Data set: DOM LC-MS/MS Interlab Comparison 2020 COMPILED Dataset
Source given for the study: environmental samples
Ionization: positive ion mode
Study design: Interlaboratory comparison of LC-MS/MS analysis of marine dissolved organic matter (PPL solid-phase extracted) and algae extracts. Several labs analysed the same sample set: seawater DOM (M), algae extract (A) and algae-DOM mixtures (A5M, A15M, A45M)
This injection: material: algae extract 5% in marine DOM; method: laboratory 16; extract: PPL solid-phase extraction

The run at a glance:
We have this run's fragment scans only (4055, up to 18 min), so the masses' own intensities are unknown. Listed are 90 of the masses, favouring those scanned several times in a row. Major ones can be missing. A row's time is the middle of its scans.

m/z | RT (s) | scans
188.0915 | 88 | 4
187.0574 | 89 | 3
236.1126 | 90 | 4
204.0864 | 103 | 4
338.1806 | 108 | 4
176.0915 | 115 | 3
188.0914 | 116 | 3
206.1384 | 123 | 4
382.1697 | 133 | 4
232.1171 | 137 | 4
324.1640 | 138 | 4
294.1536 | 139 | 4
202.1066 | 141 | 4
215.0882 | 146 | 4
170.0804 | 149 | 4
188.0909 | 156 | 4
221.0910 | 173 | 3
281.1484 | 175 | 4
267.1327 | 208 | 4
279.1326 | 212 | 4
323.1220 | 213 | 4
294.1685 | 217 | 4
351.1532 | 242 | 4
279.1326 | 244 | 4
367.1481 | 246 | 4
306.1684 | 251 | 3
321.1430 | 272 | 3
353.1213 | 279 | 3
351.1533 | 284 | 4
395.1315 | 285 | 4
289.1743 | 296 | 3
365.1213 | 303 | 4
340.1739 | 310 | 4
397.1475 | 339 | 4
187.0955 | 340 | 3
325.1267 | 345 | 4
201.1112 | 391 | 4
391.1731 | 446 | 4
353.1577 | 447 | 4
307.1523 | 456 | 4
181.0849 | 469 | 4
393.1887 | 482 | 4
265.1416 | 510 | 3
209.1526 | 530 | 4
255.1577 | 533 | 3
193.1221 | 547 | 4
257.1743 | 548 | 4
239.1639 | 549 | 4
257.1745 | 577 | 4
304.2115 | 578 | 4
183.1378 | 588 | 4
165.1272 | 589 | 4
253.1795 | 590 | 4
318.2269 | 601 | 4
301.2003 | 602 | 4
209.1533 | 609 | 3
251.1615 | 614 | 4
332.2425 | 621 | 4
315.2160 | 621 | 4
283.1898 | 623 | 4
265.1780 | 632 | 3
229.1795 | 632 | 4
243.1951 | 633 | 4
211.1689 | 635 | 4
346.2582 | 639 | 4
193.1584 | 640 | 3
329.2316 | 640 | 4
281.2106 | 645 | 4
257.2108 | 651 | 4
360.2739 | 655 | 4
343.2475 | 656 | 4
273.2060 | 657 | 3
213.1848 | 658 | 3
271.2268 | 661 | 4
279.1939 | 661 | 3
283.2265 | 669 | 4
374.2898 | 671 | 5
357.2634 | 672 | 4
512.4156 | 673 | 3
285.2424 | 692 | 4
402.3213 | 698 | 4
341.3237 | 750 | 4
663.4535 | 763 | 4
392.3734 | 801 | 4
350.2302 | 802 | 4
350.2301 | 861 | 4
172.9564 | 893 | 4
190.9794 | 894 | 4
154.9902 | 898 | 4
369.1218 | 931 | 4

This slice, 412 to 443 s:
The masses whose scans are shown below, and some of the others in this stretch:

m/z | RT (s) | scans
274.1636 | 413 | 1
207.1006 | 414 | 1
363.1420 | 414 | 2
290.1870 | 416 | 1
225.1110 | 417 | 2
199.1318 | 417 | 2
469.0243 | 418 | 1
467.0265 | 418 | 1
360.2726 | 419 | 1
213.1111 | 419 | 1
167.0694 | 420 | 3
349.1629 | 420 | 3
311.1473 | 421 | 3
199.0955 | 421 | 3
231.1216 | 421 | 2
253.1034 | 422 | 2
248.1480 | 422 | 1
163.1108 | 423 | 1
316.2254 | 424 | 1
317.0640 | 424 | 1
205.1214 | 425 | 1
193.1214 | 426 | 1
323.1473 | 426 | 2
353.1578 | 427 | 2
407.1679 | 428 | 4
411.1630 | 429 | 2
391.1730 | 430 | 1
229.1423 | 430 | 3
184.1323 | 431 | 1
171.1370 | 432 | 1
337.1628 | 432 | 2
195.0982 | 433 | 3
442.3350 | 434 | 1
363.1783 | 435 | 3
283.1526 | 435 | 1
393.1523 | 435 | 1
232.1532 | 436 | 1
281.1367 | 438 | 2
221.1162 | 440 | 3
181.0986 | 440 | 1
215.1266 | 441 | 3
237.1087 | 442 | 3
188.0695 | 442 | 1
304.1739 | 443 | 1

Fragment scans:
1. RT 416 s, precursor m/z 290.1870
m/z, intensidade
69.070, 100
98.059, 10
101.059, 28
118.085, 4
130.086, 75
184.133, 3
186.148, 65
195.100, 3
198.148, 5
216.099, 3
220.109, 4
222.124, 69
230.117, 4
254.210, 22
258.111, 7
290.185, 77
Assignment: Mass differences fit HCl to 254.210, C5H8 to 222.124. Small ions: 69.070 C5H9+. Tentative formulas, best first: C14H29NO3P+, score 0.31.

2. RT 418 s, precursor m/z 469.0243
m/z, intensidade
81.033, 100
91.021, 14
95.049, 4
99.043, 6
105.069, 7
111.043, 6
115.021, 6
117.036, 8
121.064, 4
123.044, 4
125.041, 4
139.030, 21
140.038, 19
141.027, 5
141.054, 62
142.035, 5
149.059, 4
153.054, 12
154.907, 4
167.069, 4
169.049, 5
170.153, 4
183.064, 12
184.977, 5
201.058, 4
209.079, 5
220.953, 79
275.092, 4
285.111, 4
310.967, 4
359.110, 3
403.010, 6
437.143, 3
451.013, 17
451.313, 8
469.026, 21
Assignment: Mass differences fit H2O to 451.013. Small ions: 105.069 C8H9+.

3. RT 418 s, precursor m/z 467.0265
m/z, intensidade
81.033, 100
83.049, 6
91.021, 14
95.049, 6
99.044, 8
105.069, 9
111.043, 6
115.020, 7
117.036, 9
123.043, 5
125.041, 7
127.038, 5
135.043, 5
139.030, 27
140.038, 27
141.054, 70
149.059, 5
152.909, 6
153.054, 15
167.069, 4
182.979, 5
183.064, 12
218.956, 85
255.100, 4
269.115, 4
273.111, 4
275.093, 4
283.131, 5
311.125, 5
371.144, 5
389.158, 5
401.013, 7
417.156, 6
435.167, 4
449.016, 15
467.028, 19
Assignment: Mass differences fit H2O to 449.016. Small ions: 105.069 C8H9+.

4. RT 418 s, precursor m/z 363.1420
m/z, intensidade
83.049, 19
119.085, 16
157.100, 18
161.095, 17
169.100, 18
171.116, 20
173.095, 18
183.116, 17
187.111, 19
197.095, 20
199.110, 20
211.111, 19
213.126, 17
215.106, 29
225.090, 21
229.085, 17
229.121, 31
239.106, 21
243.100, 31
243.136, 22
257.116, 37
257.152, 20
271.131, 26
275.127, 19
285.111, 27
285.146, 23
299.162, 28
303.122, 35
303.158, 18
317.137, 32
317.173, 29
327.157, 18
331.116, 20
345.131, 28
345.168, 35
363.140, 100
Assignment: C19H23O7+; most likely C19H22O7 as [M+H]+. No structure assigned. This scan alone may not settle the call. Estimated probability 0.79.
Peak formulas, by exact mass:
- 83.049 C5H7O+
- 119.085 C9H11+
- 157.100 C12H13+
- 161.095 C11H13O+
- 169.100 C13H13+
- 171.116 C13H15+
- 173.095 C12H13O+
- 183.116 C14H15+
- 187.111 C13H15O+
- 197.095 C14H13O+
- 199.110 C14H15O+
- 211.111 C15H15O+
- 213.126 C15H17O+
- 215.106 C14H15O2+
- 225.090 C15H13O2+
- 229.085 C14H13O3+
- 229.121 C15H17O2+
- 239.106 C16H15O2+
- 243.100 C15H15O3+
- 243.136 C16H19O2+
- 257.116 C16H17O3+
- 257.152 C17H21O2+
- 271.131 C17H19O3+ (C2H4O4 lost)
- 275.127 C16H19O4+ (C3H4O3 lost)
- 285.111 C17H17O4+ (C2H6O3 lost)
- 285.146 C18H21O3+ (CH2O4 lost)
- 303.122 C17H19O5+ (C2H4O2 lost)
- 317.137 C18H21O5+ (CH2O2 lost)
- 331.116 C18H19O6+ (CH4O lost)
- 345.131 C19H21O6+ (H2O lost)
- 363.140 C19H23O7+ (precursor)

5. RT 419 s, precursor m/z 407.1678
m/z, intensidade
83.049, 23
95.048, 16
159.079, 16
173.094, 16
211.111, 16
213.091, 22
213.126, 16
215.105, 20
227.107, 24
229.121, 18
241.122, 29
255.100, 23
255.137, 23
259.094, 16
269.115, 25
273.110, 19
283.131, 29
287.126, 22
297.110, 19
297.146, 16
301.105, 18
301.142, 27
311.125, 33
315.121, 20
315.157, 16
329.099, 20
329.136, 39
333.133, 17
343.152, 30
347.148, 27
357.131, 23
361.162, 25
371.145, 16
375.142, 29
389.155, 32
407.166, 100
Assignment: C21H27O8+; most likely C21H26O8 as [M+H]+. No structure assigned. Estimated probability 0.83.
Peak formulas, by exact mass:
- 83.049 C5H7O+
- 95.048 C6H7O+
- 159.079 C11H11O+
- 173.094 C12H13O+
- 211.111 C15H15O+
- 213.091 C14H13O2+
- 213.126 C15H17O+
- 215.105 C14H15O2+
- 227.107 C15H15O2+
- 229.121 C15H17O2+
- 241.122 C16H17O2+
- 255.100 C16H15O3+
- 255.137 C17H19O2+
- 259.094 C15H15O4+
- 269.115 C17H17O3+
- 273.110 C16H17O4+
- 283.131 C18H19O3+
- 287.126 C17H19O4+
- 297.110 C18H17O4+
- 297.146 C19H21O3+
- 301.105 C17H17O5+
- 301.142 C18H21O4+
- 311.125 C19H19O4+
- 315.121 C18H19O5+ (C3H8O3 lost)
- 315.157 C19H23O4+ (C2H4O4 lost)
- 329.099 C18H17O6+
- 329.136 C19H21O5+ (C2H6O3 lost)
- 333.133 C18H21O6+ (C3H6O2 lost)
- 343.152 C20H23O5+ (CH2O2 + H2O lost)
- 347.148 C19H23O6+ (C2H4O2 lost)
- 357.131 C20H21O6+
- 361.162 C20H25O6+ (CH2O2 lost)
- 371.145 C21H23O6+ (2 H2O lost)
- 375.142 C20H23O7+ (CH4O lost)
- 407.166 C21H27O8+ (precursor)

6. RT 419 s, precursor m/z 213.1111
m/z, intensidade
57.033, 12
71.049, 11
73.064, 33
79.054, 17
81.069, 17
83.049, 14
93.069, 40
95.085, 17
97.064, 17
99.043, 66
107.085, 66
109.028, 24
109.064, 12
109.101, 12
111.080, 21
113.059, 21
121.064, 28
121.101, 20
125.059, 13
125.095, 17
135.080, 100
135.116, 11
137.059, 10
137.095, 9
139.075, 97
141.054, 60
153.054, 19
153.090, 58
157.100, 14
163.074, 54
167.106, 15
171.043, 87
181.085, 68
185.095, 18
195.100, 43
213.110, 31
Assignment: Composition C11H17O4+; not identified further. Estimated probability 0.99.
Peak formulas, by exact mass:
- 57.033 C3H5O+
- 71.049 C4H7O+
- 73.064 C4H9O+
- 79.054 C6H7+
- 81.069 C6H9+
- 83.049 C5H7O+
- 93.069 C7H9+
- 95.085 C7H11+
- 97.064 C6H9O+
- 99.043 C5H7O2+
- 107.085 C8H11+
- 109.028 C6H5O2+
- 109.064 C7H9O+
- 109.101 C8H13+
- 111.080 C7H11O+
- 113.059 C6H9O2+
- 121.064 C8H9O+ (C3H8O3 lost)
- 121.101 C9H13+ (C2H4O4 lost)
- 125.059 C7H9O2+ (C4H8O2 lost)
- 125.095 C8H13O+ (C3H4O3 lost)
- 135.080 C9H11O+ (C2H6O3 lost)
- 135.116 C10H15+ (CH2O4 lost)
- 137.059 C8H9O2+ (C3H8O2 lost)
- 137.095 C9H13O+ (C2H4O3 lost)
- 139.075 C8H11O2+ (C3H6O2 lost)
- 141.054 C7H9O3+ (C4H8O lost)
- 153.054 C8H9O3+ (C3H8O lost)
- 153.090 C9H13O2+ (C2H4O2 lost)
- 163.074 C10H11O2+
- 167.106 C10H15O2+ (CH2O2 lost)
- 181.085 C10H13O3+ (CH4O lost)
- 195.100 C11H15O3+ (H2O lost)
- 213.110 C11H17O4+ (precursor)

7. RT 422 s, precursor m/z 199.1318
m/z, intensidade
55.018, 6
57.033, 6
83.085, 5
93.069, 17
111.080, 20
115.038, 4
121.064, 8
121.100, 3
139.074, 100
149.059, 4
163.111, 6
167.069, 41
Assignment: C11H19O3+; most likely C11H18O3 as [M+H]+. No structure assigned. Estimated probability 0.78.
Peak formulas, by exact mass:
- 55.018 C3H3O+
- 57.033 C3H5O+
- 83.085 C6H11+
- 93.069 C7H9+
- 111.080 C7H11O+ (C4H8O2 lost)
- 121.064 C8H9O+
- 139.074 C8H11O2+ (C3H8O lost)
- 163.111 C11H15O+ (2 H2O lost)

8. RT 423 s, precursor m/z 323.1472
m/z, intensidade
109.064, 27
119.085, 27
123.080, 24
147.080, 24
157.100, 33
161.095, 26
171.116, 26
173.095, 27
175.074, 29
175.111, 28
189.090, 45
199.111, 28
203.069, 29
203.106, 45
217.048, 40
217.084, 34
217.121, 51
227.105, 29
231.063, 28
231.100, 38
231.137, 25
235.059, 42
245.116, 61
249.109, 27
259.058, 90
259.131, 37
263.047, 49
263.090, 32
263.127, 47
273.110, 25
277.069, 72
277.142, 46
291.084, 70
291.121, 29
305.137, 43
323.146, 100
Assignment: C17H23O6+; most likely C17H22O6 as [M+H]+. No structure assigned. Estimated probability 0.86.
Peak formulas, by exact mass:
- 109.064 C7H9O+
- 119.085 C9H11+
- 123.080 C8H11O+
- 147.080 C10H11O+
- 157.100 C12H13+
- 161.095 C11H13O+
- 171.116 C13H15+
- 173.095 C12H13O+
- 175.074 C11H11O2+
- 175.111 C12H15O+
- 189.090 C12H13O2+
- 199.111 C14H15O+
- 203.069 C12H11O3+
- 203.106 C13H15O2+
- 217.084 C13H13O3+
- 217.121 C14H17O2+
- 227.105 C15H15O2+
- 231.100 C14H15O3+ (C3H8O3 lost)
- 231.137 C15H19O2+ (C2H4O4 lost)
- 235.059 C12H11O5+ (C5H12O lost)
- 245.116 C15H17O3+ (C2H6O3 lost)
- 259.131 C16H19O3+ (CH2O2 + H2O lost)
- 263.090 C14H15O5+ (C3H8O lost)
- 263.127 C15H19O4+ (C2H4O2 lost)
- 273.110 C16H17O4+
- 277.142 C16H21O4+ (CH2O2 lost)
- 291.121 C16H19O5+ (CH4O lost)
- 305.137 C17H21O5+ (H2O lost)
- 323.146 C17H23O6+ (precursor)

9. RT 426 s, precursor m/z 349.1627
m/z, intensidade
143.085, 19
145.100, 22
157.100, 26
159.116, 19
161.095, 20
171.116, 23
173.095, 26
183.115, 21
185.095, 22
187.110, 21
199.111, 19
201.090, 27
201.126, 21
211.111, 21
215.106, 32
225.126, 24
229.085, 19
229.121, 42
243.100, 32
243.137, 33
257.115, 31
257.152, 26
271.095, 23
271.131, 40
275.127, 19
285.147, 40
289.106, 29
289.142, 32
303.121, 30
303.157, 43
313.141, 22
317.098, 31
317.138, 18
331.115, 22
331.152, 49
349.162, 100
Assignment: C19H25O6+; most likely C19H24O6 as [M+H]+. No structure assigned. Estimated probability 0.71.
Peak formulas, by exact mass:
- 143.085 C11H11+
- 145.100 C11H13+
- 157.100 C12H13+
- 159.116 C12H15+
- 161.095 C11H13O+
- 171.116 C13H15+
- 173.095 C12H13O+
- 183.115 C14H15+
- 185.095 C13H13O+
- 187.110 C13H15O+
- 199.111 C14H15O+
- 201.090 C13H13O2+
- 201.126 C14H17O+
- 211.111 C15H15O+
- 215.106 C14H15O2+
- 225.126 C16H17O+
- 229.085 C14H13O3+
- 229.121 C15H17O2+
- 243.100 C15H15O3+
- 243.137 C16H19O2+
- 257.115 C16H17O3+ (C3H8O3 lost)
- 257.152 C17H21O2+ (C2H4O4 lost)
- 271.095 C16H15O4+
- 271.131 C17H19O3+ (C2H6O3 lost)
- 275.127 C16H19O4+ (C3H6O2 lost)
- 285.147 C18H21O3+ (CH2O2 + H2O lost)
- 289.106 C16H17O5+ (C3H8O lost)
- 289.142 C17H21O4+ (C2H4O2 lost)
- 303.121 C17H19O5+ (C2H6O lost)
- 303.157 C18H23O4+ (CH2O2 lost)
- 313.141 C19H21O4+ (2 H2O lost)
- 317.138 C18H21O5+ (CH4O lost)
- 331.152 C19H23O5+ (H2O lost)
- 349.162 C19H25O6+ (precursor)

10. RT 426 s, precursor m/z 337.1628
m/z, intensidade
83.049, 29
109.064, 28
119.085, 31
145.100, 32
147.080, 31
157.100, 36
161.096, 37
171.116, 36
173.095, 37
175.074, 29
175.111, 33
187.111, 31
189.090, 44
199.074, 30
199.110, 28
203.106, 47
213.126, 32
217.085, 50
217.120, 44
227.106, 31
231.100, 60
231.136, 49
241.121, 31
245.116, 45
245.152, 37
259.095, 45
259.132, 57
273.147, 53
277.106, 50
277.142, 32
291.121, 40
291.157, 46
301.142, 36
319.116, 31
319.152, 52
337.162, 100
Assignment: C18H25O6+; most likely C18H24O6 as [M+H]+. No structure assigned. Estimated probability 0.87.
Peak formulas, by exact mass:
- 83.049 C5H7O+
- 109.064 C7H9O+
- 119.085 C9H11+
- 145.100 C11H13+
- 147.080 C10H11O+
- 157.100 C12H13+
- 161.096 C11H13O+
- 171.116 C13H15+
- 173.095 C12H13O+
- 175.074 C11H11O2+
- 175.111 C12H15O+
- 187.111 C13H15O+
- 189.090 C12H13O2+
- 199.110 C14H15O+
- 203.106 C13H15O2+
- 213.126 C15H17O+
- 217.085 C13H13O3+
- 217.120 C14H17O2+
- 227.106 C15H15O2+
- 231.100 C14H15O3+
- 231.136 C15H19O2+
- 241.121 C16H17O2+
- 245.116 C15H17O3+ (C3H8O3 lost)
- 245.152 C16H21O2+ (C2H4O4 lost)
- 259.095 C15H15O4+
- 259.132 C16H19O3+ (C2H6O3 lost)
- 273.147 C17H21O3+ (CH2O2 + H2O lost)
- 277.106 C15H17O5+ (C3H8O lost)
- 277.142 C16H21O4+ (C2H4O2 lost)
- 291.121 C16H19O5+ (C2H6O lost)
- 291.157 C17H23O4+ (CH2O2 lost)
- 301.142 C18H21O4+ (2 H2O lost)
- 319.152 C18H23O5+ (H2O lost)
- 337.162 C18H25O6+ (precursor)

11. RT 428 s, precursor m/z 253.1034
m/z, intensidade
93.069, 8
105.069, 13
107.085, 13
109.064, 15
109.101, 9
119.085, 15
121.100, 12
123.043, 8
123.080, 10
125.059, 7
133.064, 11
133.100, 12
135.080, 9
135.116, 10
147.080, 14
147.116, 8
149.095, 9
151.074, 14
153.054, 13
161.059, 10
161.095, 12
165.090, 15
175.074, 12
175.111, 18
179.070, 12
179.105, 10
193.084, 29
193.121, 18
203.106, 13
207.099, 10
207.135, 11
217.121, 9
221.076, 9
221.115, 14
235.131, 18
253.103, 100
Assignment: C11H18NaO5+; most likely C11H18O5 as [M+Na]+. No structure assigned. Estimated probability 0.84.
Peak formulas, by exact mass:
- 93.069 C7H9+
- 105.069 C8H9+
- 107.085 C8H11+
- 109.064 C7H9O+
- 109.101 C8H13+
- 119.085 C9H11+
- 121.100 C9H13+
- 123.043 C7H7O2+
- 123.080 C8H11O+
- 125.059 C7H9O2+
- 133.064 C9H9O+
- 133.100 C10H13+
- 135.080 C9H11O+
- 135.116 C10H15+
- 147.080 C10H11O+
- 149.095 C10H13O+
- 151.074 C9H11O2+
- 153.054 C8H9O3+
- 161.059 C10H9O2+
- 161.095 C11H13O+
- 165.090 C10H13O2+
- 175.074 C11H11O2+
- 179.070 C10H11O3+
- 179.105 C11H15O2+
- 193.084 C9H14NaO3+ (C2H4O2 lost)
- 207.099 C10H16NaO3+ (CH2O2 lost)
- 253.103 C11H18NaO5+ (precursor)

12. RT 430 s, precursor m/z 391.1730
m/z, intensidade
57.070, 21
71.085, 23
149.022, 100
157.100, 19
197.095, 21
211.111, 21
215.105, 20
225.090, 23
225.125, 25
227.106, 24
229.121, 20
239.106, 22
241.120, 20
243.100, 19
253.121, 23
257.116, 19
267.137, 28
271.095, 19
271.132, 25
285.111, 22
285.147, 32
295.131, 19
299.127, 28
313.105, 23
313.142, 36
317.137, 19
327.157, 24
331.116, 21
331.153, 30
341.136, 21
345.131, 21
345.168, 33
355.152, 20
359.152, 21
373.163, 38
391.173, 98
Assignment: C21H27O7+; most likely C21H26O7 as [M+H]+. No structure assigned. Estimated probability 0.75.
Peak formulas, by exact mass:
- 57.070 C4H9+
- 71.085 C5H11+
- 149.022 C8H5O3+
- 157.100 C12H13+
- 197.095 C14H13O+
- 211.111 C15H15O+
- 215.105 C14H15O2+
- 225.090 C15H13O2+
- 225.125 C16H17O+
- 227.106 C15H15O2+
- 229.121 C15H17O2+
- 239.106 C16H15O2+
- 241.120 C16H17O2+
- 243.100 C15H15O3+
- 253.121 C17H17O2+
- 257.116 C16H17O3+
- 267.137 C18H19O2+
- 271.095 C16H15O4+
- 271.132 C17H19O3+
- 285.111 C17H17O4+
- 285.147 C18H21O3+
- 295.131 C19H19O3+
- 299.127 C18H19O4+ (C3H8O3 lost)
- 313.105 C18H17O5+
- 313.142 C19H21O4+ (C2H6O3 lost)
- 317.137 C18H21O5+ (C3H6O2 lost)
- 327.157 C20H23O4+ (CH2O2 + H2O lost)
- 331.116 C18H19O6+ (C3H8O lost)
- 331.153 C19H23O5+ (C2H4O2 lost)
- 341.136 C20H21O5+
- 345.131 C19H21O6+ (C2H6O lost)
- 345.168 C20H25O5+ (CH2O2 lost)
- 355.152 C21H23O5+ (2 H2O lost)
- 373.163 C21H25O6+ (H2O lost)
- 391.173 C21H27O7+ (precursor)

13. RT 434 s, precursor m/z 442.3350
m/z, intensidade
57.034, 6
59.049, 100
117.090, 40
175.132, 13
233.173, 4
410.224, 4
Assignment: [M+NH4]+ of C21H44O8; best candidate, uncertain: PPG (7), CC(O)COC(C)COC(C)COC(C)COC(C)COC(C)COC(C)CO. Estimated probability 0.69. Likely class: Organooxygen compounds.
Candidates for C21H44O8 [M+NH4]+, with the chance of each:
- PPG (7), CC(O)COC(C)COC(C)COC(C)COC(C)COC(C)COC(C)CO (69%)
- CC(O)COCC(C)OCC(C)OCC(C)OCC(C)OCC(C)OCC(C)O (5%)
- other (26%)
Peak formulas, by exact mass:
- 57.034 C3H5O+
- 59.049 C3H7O+
- 117.090 C6H13O2+
- 175.132 C9H19O3+
- 233.173 C12H25O4+

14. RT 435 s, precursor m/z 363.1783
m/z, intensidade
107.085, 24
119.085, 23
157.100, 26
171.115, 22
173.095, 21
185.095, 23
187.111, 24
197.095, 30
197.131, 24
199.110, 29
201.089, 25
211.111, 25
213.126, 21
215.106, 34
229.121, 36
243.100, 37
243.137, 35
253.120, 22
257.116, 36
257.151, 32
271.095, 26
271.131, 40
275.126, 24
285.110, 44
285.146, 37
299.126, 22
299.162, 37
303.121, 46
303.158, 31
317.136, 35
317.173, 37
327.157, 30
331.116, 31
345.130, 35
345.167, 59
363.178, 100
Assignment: C20H27O6+; most likely C20H26O6 as [M+H]+. No structure assigned. Estimated probability 0.84.
Peak formulas, by exact mass:
- 107.085 C8H11+
- 119.085 C9H11+
- 157.100 C12H13+
- 171.115 C13H15+
- 173.095 C12H13O+
- 185.095 C13H13O+
- 187.111 C13H15O+
- 197.095 C14H13O+
- 197.131 C15H17+
- 199.110 C14H15O+
- 201.089 C13H13O2+
- 211.111 C15H15O+
- 213.126 C15H17O+
- 215.106 C14H15O2+
- 229.121 C15H17O2+
- 243.100 C15H15O3+
- 243.137 C16H19O2+
- 253.120 C17H17O2+
- 257.116 C16H17O3+
- 257.151 C17H21O2+
- 271.131 C17H19O3+ (C3H8O3 lost)
- 275.126 C16H19O4+ (C4H8O2 lost)
- 285.110 C17H17O4+
- 285.146 C18H21O3+ (C2H6O3 lost)
- 299.126 C18H19O4+
- 299.162 C19H23O3+ (CH2O2 + H2O lost)
- 303.121 C17H19O5+ (C3H8O lost)
- 303.158 C18H23O4+ (C2H4O2 lost)
- 317.136 C18H21O5+ (C2H6O lost)
- 317.173 C19H25O4+ (CH2O2 lost)
- 327.157 C20H23O4+ (2 H2O lost)
- 345.167 C20H25O5+ (H2O lost)
- 363.178 C20H27O6+ (precursor)

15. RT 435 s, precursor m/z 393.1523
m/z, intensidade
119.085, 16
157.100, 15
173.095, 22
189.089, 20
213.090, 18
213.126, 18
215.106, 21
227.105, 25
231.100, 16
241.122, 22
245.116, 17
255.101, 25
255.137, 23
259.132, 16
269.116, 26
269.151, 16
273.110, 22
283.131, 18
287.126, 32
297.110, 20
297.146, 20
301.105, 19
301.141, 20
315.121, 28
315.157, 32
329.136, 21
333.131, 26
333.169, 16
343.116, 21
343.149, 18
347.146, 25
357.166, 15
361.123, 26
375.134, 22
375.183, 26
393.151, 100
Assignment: Likely calcium adduct ion: CaC15H31NO6S+. Estimated probability 0.69.

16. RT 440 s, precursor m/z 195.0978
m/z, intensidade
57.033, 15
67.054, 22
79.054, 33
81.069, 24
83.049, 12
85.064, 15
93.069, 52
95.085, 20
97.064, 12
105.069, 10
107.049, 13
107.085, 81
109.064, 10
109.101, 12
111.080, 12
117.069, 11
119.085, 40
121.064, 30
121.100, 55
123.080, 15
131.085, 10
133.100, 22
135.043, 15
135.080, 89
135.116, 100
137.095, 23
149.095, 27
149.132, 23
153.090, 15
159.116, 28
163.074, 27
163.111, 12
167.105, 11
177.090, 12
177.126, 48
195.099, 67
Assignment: Ion formula probably C9H16NaO3+. The call may need more than this one scan. Estimated probability 0.73.
Peak formulas, by exact mass:
- 57.033 C3H5O+
- 67.054 C5H7+
- 79.054 C6H7+
- 81.069 C6H9+
- 83.049 C5H7O+
- 85.064 C5H9O+
- 93.069 C7H9+
- 95.085 C7H11+
- 97.064 C6H9O+ (C3H7NaO2 lost)
- 105.069 C8H9+
- 107.049 C7H7O+
- 107.085 C8H11+
- 109.064 C7H9O+
- 109.101 C8H13+ (CH3NaO3 lost)
- 111.080 C7H11O+ (C2H5NaO2 lost)
- 117.069 C9H9+
- 119.085 C9H11+
- 121.064 C8H9O+
- 121.100 C9H13+
- 123.080 C8H11O+
- 135.080 C9H11O+
- 137.095 C9H13O+
- 153.090 C9H13O2+
- 195.099 C9H16NaO3+ (precursor)

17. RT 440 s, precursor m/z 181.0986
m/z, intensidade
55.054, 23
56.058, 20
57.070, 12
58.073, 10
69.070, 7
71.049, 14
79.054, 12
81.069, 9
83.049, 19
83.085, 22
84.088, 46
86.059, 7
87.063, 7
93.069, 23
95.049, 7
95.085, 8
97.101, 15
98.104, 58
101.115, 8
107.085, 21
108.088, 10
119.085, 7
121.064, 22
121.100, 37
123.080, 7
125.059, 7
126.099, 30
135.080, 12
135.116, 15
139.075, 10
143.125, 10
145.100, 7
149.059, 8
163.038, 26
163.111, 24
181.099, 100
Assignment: Small ions: 145.100 C11H13+, 119.085 C9H11+, 107.085 C8H11+, 93.069 C7H9+, 81.069 C6H9+, 79.054 C6H7+, 69.070 C5H9+, 57.070 C4H9+, 55.054 C4H7+.

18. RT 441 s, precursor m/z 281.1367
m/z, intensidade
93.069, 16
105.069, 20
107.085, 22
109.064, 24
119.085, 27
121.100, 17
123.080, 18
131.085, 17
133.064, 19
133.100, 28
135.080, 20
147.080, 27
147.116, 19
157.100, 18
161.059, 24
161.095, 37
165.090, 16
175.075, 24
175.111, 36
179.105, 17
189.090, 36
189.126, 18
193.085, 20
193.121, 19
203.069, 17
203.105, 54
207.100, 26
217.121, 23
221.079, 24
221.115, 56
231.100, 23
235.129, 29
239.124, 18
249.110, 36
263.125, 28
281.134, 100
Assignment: Mass differences fit H2O to 263.125, CH4O to 249.110, C2H4O2 to 221.115, C6H10O5 to 119.085. Small ions: 157.100 C12H13+, 147.116 C11H15+, 133.100 C10H13+, 131.085 C10H11+, 121.100 C9H13+, 119.085 C9H11+, 107.085 C8H11+, 105.069 C8H9+, 93.069 C7H9+.

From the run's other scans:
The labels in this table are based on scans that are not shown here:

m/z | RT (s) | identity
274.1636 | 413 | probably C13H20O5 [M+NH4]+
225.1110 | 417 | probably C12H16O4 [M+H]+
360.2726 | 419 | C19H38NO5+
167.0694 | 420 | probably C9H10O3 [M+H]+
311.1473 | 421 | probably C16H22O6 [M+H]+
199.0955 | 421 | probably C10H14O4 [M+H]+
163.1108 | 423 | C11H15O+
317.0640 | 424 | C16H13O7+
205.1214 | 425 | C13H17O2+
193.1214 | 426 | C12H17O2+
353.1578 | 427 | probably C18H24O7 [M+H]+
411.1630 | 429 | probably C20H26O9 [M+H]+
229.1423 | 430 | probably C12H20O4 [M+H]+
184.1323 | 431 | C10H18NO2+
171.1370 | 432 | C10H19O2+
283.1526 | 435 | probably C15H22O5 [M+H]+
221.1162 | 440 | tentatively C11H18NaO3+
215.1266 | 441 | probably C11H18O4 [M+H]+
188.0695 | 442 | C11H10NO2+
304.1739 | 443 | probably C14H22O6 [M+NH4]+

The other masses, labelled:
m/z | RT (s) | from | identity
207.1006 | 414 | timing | probably [M+H-H2O]+ of the molecule that gives 225.1110 (C12H16O4)
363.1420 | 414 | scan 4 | probably C19H22O7 [M+H]+
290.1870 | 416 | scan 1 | unassigned
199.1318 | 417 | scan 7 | probably C11H18O3 [M+H]+
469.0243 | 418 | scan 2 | unassigned
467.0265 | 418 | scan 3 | unassigned
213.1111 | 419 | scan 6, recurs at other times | C11H17O4+ (perhaps background, or a peak's tail)
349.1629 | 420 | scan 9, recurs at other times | probably C19H24O6 [M+H]+ (perhaps background, or a peak's tail)
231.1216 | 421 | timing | probably [M+H]+ of the molecule that gives 253.1034 (C11H18O5)
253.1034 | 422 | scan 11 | probably C11H18O5 [M+Na]+
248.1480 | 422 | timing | probably [M+NH4]+ of the molecule that gives 253.1034 (C11H18O5)
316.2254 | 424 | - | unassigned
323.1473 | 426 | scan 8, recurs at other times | probably C17H22O6 [M+H]+ (perhaps background, or a peak's tail)
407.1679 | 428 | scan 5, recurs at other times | probably C21H26O8 [M+H]+ (perhaps background, or a peak's tail)
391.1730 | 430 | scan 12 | probably C21H26O7 [M+H]+
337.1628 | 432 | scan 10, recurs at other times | probably C18H24O6 [M+H]+ (perhaps background, or a peak's tail)
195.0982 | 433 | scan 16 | tentatively C9H16NaO3+
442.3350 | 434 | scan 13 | tentatively PPG (7), C21H44O8 [M+NH4]+, usually a lab contaminant
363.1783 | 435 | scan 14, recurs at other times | probably C20H26O6 [M+H]+ (perhaps background, or a peak's tail)
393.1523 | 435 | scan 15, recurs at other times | probably a calcium adduct ion (perhaps background, or a peak's tail)
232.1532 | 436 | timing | probably [M+NH4]+ of the molecule that gives 215.1266 (C11H18O4)
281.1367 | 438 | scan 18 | unassigned
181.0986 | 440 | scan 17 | unassigned
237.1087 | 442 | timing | probably [M+Na]+ of the molecule that gives 215.1266 (C11H18O4)

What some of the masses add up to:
- At 417 s, 2 masses probably come from one molecule, C12H16O4: 225.1110 [M+H]+ and 207.1006 [M+H-H2O]+.
- At 422 s, 3 masses probably come from one molecule, C11H18O5: 253.1034 [M+Na]+, 231.1216 [M+H]+ and 248.1480 [M+NH4]+.
- At 441 s, 3 masses probably come from one molecule, C11H18O4: 215.1266 [M+H]+, 237.1087 [M+Na]+ and 232.1532 [M+NH4]+.